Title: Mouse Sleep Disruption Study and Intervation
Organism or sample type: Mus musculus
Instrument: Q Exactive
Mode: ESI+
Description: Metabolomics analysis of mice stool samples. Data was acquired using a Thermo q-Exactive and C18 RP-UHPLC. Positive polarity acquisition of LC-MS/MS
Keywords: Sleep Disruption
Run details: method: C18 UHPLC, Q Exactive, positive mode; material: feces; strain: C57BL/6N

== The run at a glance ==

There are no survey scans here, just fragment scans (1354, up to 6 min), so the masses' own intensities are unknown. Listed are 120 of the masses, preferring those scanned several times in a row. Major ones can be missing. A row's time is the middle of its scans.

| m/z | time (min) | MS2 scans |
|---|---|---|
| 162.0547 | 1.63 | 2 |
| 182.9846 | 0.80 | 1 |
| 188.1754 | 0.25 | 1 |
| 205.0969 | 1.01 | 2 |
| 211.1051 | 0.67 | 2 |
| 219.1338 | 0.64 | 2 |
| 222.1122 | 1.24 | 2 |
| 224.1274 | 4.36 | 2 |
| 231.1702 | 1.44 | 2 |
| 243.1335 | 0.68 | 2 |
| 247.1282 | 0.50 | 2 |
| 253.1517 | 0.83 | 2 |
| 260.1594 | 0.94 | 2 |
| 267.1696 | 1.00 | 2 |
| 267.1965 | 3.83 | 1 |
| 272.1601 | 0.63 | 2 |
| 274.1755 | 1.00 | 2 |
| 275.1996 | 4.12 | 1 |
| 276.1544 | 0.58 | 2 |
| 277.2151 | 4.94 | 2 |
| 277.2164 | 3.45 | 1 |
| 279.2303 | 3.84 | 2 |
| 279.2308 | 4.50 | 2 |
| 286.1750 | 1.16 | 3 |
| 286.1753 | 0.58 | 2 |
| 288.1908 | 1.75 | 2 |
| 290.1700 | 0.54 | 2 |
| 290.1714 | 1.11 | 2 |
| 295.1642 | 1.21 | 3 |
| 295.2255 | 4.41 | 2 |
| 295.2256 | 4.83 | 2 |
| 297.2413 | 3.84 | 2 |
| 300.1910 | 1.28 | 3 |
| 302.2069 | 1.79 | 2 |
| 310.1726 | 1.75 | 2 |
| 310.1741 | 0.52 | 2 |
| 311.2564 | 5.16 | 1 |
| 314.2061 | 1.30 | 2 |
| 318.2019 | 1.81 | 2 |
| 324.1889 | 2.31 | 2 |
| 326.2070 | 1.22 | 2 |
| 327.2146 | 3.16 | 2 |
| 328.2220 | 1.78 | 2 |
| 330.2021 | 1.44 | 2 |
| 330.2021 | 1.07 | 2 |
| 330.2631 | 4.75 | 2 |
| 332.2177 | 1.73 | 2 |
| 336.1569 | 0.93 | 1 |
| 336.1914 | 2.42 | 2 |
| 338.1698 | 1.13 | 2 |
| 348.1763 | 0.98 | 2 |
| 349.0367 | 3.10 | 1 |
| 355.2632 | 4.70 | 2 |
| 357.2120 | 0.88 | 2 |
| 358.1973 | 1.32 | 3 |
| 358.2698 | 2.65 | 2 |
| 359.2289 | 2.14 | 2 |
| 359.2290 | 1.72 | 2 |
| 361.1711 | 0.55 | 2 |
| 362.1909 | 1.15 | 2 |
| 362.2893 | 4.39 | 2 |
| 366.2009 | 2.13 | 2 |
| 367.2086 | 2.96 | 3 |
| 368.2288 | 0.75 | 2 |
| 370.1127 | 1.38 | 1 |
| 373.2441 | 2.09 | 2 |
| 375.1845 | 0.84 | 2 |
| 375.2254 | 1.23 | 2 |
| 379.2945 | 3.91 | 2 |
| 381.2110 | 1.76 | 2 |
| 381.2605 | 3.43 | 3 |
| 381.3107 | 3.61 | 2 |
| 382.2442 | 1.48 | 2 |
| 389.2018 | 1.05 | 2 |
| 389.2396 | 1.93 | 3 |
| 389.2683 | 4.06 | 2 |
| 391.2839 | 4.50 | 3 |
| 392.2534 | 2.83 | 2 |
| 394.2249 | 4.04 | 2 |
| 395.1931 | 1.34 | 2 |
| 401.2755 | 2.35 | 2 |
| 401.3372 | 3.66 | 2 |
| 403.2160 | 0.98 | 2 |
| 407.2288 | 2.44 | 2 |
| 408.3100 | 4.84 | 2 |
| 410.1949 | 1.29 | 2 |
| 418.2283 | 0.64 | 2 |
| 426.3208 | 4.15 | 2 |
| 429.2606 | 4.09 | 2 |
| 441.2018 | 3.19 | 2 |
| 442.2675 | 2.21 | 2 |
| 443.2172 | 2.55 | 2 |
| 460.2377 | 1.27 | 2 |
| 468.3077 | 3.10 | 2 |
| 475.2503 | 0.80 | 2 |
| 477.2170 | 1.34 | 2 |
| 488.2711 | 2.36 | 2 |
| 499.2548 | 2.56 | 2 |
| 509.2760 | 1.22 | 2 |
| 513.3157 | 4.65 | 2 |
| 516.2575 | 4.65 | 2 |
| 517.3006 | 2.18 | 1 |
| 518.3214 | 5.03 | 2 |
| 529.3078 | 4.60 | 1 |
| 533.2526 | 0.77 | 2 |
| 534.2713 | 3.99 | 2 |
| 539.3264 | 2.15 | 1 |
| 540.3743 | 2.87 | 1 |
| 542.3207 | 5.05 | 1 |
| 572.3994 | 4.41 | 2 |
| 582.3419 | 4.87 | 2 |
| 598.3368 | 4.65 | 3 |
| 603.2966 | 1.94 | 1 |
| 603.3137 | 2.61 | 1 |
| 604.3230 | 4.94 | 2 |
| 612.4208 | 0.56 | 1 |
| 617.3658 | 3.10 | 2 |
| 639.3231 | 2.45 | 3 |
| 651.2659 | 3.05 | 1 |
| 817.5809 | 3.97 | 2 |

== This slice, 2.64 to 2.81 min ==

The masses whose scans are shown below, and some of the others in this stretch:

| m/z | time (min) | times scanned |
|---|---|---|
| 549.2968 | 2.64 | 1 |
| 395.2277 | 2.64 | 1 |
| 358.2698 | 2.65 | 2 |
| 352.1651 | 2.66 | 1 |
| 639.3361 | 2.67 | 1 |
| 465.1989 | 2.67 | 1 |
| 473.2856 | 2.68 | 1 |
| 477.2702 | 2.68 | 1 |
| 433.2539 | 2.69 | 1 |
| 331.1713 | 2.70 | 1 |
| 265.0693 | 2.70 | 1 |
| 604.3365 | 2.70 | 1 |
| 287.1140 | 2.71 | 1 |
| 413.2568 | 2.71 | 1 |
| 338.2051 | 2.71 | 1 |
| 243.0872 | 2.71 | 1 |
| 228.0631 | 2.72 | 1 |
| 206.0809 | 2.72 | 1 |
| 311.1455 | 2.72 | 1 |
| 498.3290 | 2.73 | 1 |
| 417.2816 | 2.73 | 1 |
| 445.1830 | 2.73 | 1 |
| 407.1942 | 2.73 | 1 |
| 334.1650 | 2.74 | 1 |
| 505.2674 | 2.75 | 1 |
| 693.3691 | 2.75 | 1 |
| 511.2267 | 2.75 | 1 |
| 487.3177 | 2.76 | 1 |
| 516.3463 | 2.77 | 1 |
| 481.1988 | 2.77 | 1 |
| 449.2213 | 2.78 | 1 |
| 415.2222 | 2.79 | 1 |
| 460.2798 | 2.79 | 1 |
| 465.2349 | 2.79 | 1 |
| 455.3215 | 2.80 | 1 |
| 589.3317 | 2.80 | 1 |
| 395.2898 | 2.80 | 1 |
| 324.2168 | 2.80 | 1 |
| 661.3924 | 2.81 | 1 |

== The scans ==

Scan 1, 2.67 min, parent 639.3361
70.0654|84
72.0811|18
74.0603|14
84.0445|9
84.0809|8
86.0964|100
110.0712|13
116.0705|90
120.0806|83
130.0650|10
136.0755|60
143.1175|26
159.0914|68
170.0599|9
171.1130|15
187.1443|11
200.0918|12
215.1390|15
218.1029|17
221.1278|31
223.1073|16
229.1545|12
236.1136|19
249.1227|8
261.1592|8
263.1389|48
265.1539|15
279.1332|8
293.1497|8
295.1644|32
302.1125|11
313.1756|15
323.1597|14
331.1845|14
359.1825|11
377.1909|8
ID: Best ion formula, uncertain: C30H43N10O6+. Another ion of the same compound would help confirm this. (p = 0.68).
Peaks:
m/z 359.1825 C17H23N6O3+
m/z 302.1125 C15H16N3O4+
m/z 265.1539 C14H21N2O3+
m/z 263.1389 C14H19N2O3+
m/z 261.1592 C15H21N2O2+
m/z 249.1227 C13H17N2O3+
m/z 229.1545 C11H21N2O3+
m/z 223.1073 C11H15N2O3+
m/z 221.1278 C12H17N2O2+
m/z 215.1390 C10H19N2O3+
m/z 187.1443 C9H19N2O2+
m/z 171.1130 C8H15N2O2+
m/z 170.0599 C11H8NO+
m/z 159.0914 C10H11N2+
m/z 143.1175 C7H15N2O+
m/z 136.0755 C8H10NO+
m/z 130.0650 C9H8N+
m/z 120.0806 C8H10N+
m/z 116.0705 C5H10NO2+
m/z 110.0712 C5H8N3+
m/z 86.0964 C5H12N+
m/z 84.0809 C5H10N+
m/z 84.0445 C4H6NO+
m/z 74.0603 C3H8NO+
m/z 72.0811 C4H10N+
m/z 70.0654 C4H8N+

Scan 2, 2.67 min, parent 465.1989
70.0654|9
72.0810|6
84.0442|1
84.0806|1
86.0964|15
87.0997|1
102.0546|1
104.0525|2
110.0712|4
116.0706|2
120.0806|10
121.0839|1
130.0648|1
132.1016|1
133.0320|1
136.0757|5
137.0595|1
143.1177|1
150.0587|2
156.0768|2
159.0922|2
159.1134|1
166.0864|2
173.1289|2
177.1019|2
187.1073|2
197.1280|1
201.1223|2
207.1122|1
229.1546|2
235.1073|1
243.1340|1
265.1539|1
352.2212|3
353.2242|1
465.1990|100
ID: Best ion formula, uncertain: C24H30N2NaO6+. Another ion of the same compound would help confirm this. (p = 0.88).
Peaks:
m/z 465.1990 precursor
m/z 265.1539 C14H21N2O3+
m/z 235.1073 C12H15N2O3+
m/z 229.1546 C11H21N2O3+
m/z 207.1122 C11H15N2O2+
m/z 201.1223 C9H17N2O3+
m/z 197.1280 C10H17N2O2+
m/z 187.1073 C8H15N2O3+
m/z 177.1019 C10H13N2O+
m/z 166.0864 C9H12NO2+
m/z 159.0922 C10H11N2+
m/z 143.1177 C7H15N2O+
m/z 137.0595 C8H9O2+
m/z 136.0757 C8H10NO+
m/z 132.1016 C6H14NO2+
m/z 130.0648 C9H8N+
m/z 120.0806 C8H10N+
m/z 116.0706 C5H10NO2+
m/z 102.0546 C4H8NO2+
m/z 86.0964 C5H12N+
m/z 84.0806 C5H10N+
m/z 84.0442 C4H6NO+
m/z 72.0810 C4H10N+
m/z 70.0654 C4H8N+

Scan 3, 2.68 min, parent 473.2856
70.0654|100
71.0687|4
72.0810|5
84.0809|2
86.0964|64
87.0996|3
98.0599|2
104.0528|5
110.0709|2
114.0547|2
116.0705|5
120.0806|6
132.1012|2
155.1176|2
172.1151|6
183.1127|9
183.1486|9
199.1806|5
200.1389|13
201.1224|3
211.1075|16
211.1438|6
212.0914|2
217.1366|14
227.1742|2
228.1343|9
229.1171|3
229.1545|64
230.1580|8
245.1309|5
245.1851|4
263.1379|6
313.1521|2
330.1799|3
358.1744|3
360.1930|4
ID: Ranked ion formulas (unconfirmed): C24H45N2O3S2+ 0.09. Small ions: 120.0806 C8H10N+, 86.0964 C5H12N+, 70.0654 C4H8N+.

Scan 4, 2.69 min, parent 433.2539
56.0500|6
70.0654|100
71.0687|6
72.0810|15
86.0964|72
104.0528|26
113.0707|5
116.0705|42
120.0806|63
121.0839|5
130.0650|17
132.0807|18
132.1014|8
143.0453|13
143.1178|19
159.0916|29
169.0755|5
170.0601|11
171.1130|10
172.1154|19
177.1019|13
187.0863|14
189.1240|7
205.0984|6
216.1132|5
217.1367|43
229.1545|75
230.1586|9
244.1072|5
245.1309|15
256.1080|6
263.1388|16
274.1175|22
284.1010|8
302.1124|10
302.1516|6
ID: Small ions: 159.0916 C10H11N2+, 132.0807 C9H10N+, 130.0650 C9H8N+, 120.0806 C8H10N+, 116.0705 C5H10NO2+, 113.0707 C5H9N2O+, 86.0964 C5H12N+, 72.0810 C4H10N+, 70.0654 C4H8N+, 56.0500 C3H6N+.

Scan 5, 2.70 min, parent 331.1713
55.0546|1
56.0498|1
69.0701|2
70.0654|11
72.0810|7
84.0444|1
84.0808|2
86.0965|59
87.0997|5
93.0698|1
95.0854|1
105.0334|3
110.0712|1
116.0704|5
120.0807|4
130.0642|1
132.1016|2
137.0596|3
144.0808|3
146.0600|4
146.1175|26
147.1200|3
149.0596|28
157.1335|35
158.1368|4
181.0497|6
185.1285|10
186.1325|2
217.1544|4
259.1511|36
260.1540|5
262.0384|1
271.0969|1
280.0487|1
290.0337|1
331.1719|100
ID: Small ions: 120.0807 C8H10N+, 116.0704 C5H10NO2+, 86.0965 C5H12N+, 72.0810 C4H10N+, 70.0654 C4H8N+.

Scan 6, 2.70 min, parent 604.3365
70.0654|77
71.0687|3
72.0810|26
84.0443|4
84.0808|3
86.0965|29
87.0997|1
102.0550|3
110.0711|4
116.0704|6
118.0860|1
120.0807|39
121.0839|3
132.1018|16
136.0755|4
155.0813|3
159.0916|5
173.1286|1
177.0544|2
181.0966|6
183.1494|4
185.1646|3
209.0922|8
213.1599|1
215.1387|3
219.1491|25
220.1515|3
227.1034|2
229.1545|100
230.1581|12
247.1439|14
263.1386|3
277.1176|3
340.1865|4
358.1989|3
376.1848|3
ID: Ion C30H46N5O8+, likely [M+H]+ of C30H45N5O8; structure open. (p = 0.89). Likely class: Polypeptides.
Peaks:
m/z 247.1439 C14H19N2O2+
m/z 229.1545 C11H21N2O3+
m/z 219.1491 C13H19N2O+
m/z 209.0922 C10H13N2O3+
m/z 181.0966 C9H13N2O2+
m/z 159.0916 C10H11N2+
m/z 136.0755 C8H10NO+
m/z 132.1018 C6H14NO2+
m/z 120.0807 C8H10N+
m/z 116.0704 C5H10NO2+
m/z 110.0711 C5H8N3+
m/z 86.0965 C5H12N+
m/z 72.0810 C4H10N+
m/z 70.0654 C4H8N+

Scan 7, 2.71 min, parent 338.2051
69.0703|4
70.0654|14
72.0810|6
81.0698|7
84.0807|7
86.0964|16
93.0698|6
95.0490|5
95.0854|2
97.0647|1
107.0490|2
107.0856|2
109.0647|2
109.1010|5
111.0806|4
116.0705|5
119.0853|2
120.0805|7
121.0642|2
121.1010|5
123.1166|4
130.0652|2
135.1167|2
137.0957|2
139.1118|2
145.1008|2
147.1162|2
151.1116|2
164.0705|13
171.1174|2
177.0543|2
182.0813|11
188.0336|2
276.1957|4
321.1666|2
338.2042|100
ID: Ranked ion formulas (unconfirmed): C17H28N3O4+ 0.12. Small ions: 147.1162 C11H15+, 145.1008 C11H13+, 139.1118 C9H15O+, 135.1167 C10H15+, 130.0652 C9H8N+, 123.1166 C9H15+, 121.1010 C9H13+, 120.0805 C8H10N+, 119.0853 C9H11+, 116.0705 C5H10NO2+, 111.0806 C7H11O+, 109.1010 C8H13+, 107.0856 C8H11+, 95.0854 C7H11+, 93.0698 C7H9+, 86.0964 C5H12N+, 84.0807 C5H10N+, 81.0698 C6H9+, 72.0810 C4H10N+, 70.0654 C4H8N+, 69.0703 C5H9+.

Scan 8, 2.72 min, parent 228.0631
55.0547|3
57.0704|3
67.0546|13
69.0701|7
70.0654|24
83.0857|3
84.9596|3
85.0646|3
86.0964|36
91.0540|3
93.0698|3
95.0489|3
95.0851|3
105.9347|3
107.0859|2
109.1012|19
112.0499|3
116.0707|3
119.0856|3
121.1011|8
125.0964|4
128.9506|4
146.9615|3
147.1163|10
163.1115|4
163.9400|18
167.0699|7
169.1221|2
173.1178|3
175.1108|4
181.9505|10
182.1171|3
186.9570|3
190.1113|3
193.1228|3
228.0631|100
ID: Probably not a sample metabolite as such: iron adduct ion, FeC4H18N3O4+. This scan alone may not settle the call. (p = 0.75)

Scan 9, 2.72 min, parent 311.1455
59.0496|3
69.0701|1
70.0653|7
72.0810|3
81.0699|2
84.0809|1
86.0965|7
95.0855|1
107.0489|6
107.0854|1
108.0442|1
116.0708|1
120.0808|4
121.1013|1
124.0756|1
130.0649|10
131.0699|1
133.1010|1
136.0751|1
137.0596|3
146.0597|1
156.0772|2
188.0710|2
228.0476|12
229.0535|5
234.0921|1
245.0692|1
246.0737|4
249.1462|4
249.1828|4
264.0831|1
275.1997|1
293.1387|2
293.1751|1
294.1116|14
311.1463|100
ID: Small ions: 133.1010 C10H13+, 121.1013 C9H13+, 116.0708 C5H10NO2+, 107.0854 C8H11+, 95.0855 C7H11+, 86.0965 C5H12N+, 84.0809 C5H10N+, 81.0699 C6H9+, 72.0810 C4H10N+, 70.0653 C4H8N+, 69.0701 C5H9+, 59.0496 C3H7O+.

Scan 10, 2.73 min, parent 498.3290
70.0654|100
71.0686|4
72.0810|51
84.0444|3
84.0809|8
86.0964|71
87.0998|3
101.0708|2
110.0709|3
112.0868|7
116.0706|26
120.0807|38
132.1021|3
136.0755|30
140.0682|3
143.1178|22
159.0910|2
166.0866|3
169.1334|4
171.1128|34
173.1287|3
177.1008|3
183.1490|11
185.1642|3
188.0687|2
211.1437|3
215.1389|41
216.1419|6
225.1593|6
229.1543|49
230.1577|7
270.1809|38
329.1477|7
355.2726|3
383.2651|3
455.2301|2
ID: Best ion formula, uncertain: C24H44N5O6+. (p = 0.59).
Peaks:
m/z 270.1809 C13H24N3O3+
m/z 229.1543 C11H21N2O3+
m/z 225.1593 C12H21N2O2+
m/z 215.1389 C10H19N2O3+
m/z 183.1490 C10H19N2O+
m/z 171.1128 C8H15N2O2+
m/z 143.1178 C7H15N2O+
m/z 136.0755 C8H10NO+
m/z 120.0807 C8H10N+
m/z 116.0706 C5H10NO2+
m/z 112.0868 C5H10N3+
m/z 86.0964 C5H12N+
m/z 84.0809 C5H10N+
m/z 72.0810 C4H10N+
m/z 70.0654 C4H8N+

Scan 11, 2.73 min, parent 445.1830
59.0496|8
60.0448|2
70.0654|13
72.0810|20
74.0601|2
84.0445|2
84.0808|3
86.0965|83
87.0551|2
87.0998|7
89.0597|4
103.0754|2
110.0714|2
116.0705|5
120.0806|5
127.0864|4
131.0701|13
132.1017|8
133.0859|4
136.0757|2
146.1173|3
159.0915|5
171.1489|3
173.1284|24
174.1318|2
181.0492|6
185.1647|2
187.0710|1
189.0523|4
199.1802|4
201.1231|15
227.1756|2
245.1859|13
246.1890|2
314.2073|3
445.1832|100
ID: Small ions: 159.0915 C10H11N2+, 120.0806 C8H10N+, 116.0705 C5H10NO2+, 89.0597 C4H9O2+, 86.0965 C5H12N+, 72.0810 C4H10N+, 70.0654 C4H8N+, 59.0496 C3H7O+.

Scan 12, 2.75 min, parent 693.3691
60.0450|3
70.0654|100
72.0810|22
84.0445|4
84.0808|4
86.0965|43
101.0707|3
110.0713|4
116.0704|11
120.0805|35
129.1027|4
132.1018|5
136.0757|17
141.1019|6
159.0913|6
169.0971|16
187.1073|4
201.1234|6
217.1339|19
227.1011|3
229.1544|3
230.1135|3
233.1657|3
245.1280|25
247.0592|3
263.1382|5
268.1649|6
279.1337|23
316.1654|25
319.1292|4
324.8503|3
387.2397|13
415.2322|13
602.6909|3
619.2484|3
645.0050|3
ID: Small ions: 159.0913 C10H11N2+, 120.0805 C8H10N+, 116.0704 C5H10NO2+, 86.0965 C5H12N+, 72.0810 C4H10N+, 70.0654 C4H8N+.

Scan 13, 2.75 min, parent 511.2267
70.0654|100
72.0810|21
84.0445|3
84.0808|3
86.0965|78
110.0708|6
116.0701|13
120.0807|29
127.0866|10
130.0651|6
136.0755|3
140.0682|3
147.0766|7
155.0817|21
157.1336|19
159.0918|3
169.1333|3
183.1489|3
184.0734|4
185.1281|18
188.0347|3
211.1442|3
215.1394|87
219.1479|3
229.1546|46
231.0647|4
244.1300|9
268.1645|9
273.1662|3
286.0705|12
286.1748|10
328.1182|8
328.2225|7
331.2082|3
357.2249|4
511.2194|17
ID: Small ions: 157.1336 C8H17N2O+, 130.0651 C9H8N+, 120.0807 C8H10N+, 116.0701 C5H10NO2+, 110.0708 C5H8N3+, 86.0965 C5H12N+, 72.0810 C4H10N+, 70.0654 C4H8N+.

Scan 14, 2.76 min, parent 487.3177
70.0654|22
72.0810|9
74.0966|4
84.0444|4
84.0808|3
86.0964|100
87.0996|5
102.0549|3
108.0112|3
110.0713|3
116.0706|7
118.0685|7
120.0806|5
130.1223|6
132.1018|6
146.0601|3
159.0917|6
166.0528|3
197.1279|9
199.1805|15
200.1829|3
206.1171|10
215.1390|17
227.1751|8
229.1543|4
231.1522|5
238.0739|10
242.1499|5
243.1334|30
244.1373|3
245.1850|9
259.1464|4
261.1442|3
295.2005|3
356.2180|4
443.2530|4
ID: Ranked ion formulas (unconfirmed): C25H47N2O5S+ 0.11. Small ions: 159.0917 C10H11N2+, 116.0706 C5H10NO2+, 86.0964 C5H12N+, 72.0810 C4H10N+, 70.0654 C4H8N+.

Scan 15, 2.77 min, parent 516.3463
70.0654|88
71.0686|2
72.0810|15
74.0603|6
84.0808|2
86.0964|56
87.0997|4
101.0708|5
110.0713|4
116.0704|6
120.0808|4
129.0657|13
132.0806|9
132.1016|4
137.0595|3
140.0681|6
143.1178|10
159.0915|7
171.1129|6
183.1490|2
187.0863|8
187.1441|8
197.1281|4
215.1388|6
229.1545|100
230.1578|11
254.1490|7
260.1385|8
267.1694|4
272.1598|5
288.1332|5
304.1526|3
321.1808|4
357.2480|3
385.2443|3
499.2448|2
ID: Ranked ion formulas (unconfirmed): C26H50N3O5S+ 0.15. Small ions: 159.0915 C10H11N2+, 132.0806 C9H10N+, 129.0657 C5H9N2O2+, 116.0704 C5H10NO2+, 86.0964 C5H12N+, 74.0603 C3H8NO+, 72.0810 C4H10N+, 70.0654 C4H8N+.

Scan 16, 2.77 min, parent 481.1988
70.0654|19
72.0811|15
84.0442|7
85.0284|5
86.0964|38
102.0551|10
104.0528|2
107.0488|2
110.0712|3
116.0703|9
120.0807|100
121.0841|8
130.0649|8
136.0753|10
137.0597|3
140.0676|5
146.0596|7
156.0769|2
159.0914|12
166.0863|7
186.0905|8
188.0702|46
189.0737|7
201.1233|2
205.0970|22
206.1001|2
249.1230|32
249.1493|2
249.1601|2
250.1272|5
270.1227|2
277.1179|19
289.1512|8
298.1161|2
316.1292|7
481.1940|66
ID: Ranked ion formulas (unconfirmed): C23H33N2O7S+ 0.09. Small ions: 159.0914 C10H11N2+, 130.0649 C9H8N+, 120.0807 C8H10N+, 116.0703 C5H10NO2+, 102.0551 C4H8NO2+, 86.0964 C5H12N+, 85.0284 C4H5O2+, 84.0442 C4H6NO+, 72.0811 C4H10N+, 70.0654 C4H8N+.

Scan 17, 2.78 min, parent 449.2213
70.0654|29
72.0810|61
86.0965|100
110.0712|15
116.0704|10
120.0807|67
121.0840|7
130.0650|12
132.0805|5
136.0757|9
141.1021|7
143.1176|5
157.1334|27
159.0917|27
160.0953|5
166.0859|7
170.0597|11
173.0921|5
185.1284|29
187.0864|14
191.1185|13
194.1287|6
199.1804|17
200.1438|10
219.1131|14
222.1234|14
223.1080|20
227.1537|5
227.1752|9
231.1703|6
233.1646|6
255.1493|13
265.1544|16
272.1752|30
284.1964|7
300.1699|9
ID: Tentatively CSCCC(NC(=O)C(Cc1c[nH]c2ccccc12)NC(=O)C(N)CC(C)C)C(=O)O or a related isomer (C22H32N4O4S, [M+H]+). (p = 0.52).
Peaks:
m/z 300.1699 C17H22N3O2+ (loss of C5H11NO2S)
m/z 284.1964 C14H26N3O3+ (loss of C8H7NOS)
m/z 272.1752 C16H22N3O+ (loss of C6H11NO3S)
m/z 265.1544 C14H21N2O3+ (loss of C8H12N2OS)
m/z 233.1646 C14H21N2O+
m/z 231.1703 C11H23N2O3+
m/z 227.1752 C12H23N2O2+
m/z 227.1537 C15H19N2+
m/z 223.1080 C11H15N2O3+
m/z 222.1234 C11H16N3O2+
m/z 219.1131 C12H15N2O2+
m/z 200.1438 C14H18N+
m/z 199.1804 C11H23N2O+
m/z 194.1287 C10H16N3O+
m/z 191.1185 C11H15N2O+
m/z 187.0864 C11H11N2O+
m/z 185.1284 C9H17N2O2+
m/z 173.0921 C7H13N2O3+
m/z 166.0859 C9H12NO2+
m/z 159.0917 C10H11N2+
m/z 157.1334 C8H17N2O+
m/z 143.1176 C7H15N2O+
m/z 141.1021 C7H13N2O+
m/z 136.0757 C8H10NO+
m/z 132.0805 C9H10N+
m/z 130.0650 C9H8N+
m/z 120.0807 C8H10N+
m/z 116.0704 C5H10NO2+
m/z 110.0712 C5H8N3+
m/z 86.0965 C5H12N+
m/z 72.0810 C4H10N+
m/z 70.0654 C4H8N+

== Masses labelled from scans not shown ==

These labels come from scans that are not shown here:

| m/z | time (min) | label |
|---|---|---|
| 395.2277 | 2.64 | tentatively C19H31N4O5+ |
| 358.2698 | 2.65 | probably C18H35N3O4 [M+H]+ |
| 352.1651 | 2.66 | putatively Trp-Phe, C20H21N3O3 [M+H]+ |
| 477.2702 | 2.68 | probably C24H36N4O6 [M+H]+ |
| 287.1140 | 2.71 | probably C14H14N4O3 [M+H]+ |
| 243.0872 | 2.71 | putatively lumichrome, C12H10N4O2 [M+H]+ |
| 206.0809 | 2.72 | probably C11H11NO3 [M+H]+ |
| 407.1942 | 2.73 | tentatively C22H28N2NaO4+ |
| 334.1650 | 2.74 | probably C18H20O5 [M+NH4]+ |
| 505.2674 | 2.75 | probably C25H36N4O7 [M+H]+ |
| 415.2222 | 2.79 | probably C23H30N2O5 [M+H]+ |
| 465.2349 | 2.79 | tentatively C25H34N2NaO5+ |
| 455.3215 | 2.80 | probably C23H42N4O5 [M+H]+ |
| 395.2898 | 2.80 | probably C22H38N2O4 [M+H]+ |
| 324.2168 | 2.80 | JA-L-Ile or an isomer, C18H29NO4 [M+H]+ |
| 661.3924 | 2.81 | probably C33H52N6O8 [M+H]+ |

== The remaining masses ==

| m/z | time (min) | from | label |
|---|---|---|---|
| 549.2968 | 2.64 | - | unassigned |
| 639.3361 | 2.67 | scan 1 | tentatively C30H43N10O6+ |
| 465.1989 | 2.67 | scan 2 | tentatively C24H30N2NaO6+ |
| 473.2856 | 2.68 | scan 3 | unassigned |
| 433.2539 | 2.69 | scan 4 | unassigned |
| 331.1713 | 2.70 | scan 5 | unassigned |
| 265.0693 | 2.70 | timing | probably [M+Na]+ of the molecule that gives 243.0872 (putatively lumichrome) |
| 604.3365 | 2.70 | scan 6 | probably C30H45N5O8 [M+H]+ |
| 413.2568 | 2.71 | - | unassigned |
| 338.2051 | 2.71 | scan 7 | unassigned |
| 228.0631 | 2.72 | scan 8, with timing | probably [M+Na]+ of the molecule that gives 206.0809 (C11H11NO3) |
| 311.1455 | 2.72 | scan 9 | unassigned |
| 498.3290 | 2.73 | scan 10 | tentatively C24H44N5O6+ |
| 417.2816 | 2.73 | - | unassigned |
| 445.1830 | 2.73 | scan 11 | unassigned |
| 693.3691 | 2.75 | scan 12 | unassigned |
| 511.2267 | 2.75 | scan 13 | unassigned |
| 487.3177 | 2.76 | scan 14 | unassigned |
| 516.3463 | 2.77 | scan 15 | unassigned |
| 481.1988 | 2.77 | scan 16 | unassigned |
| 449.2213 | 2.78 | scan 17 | tentatively CSCCC(NC(=O)C(Cc1c[nH]c2ccccc12)NC(=O)C(N)CC(C)C)C(=O)O or an isomer, C22H32N4O4S [M+H]+ |
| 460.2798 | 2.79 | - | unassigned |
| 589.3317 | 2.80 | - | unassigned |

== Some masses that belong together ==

- At 2.71 min, 2 masses probably come from one molecule, putatively lumichrome (C12H10N4O2): 243.0872 [M+H]+ and 265.0693 [M+Na]+.
- At 2.72 min, 2 masses probably come from one molecule, C11H11NO3: 206.0809 [M+H]+ and 228.0631 [M+Na]+.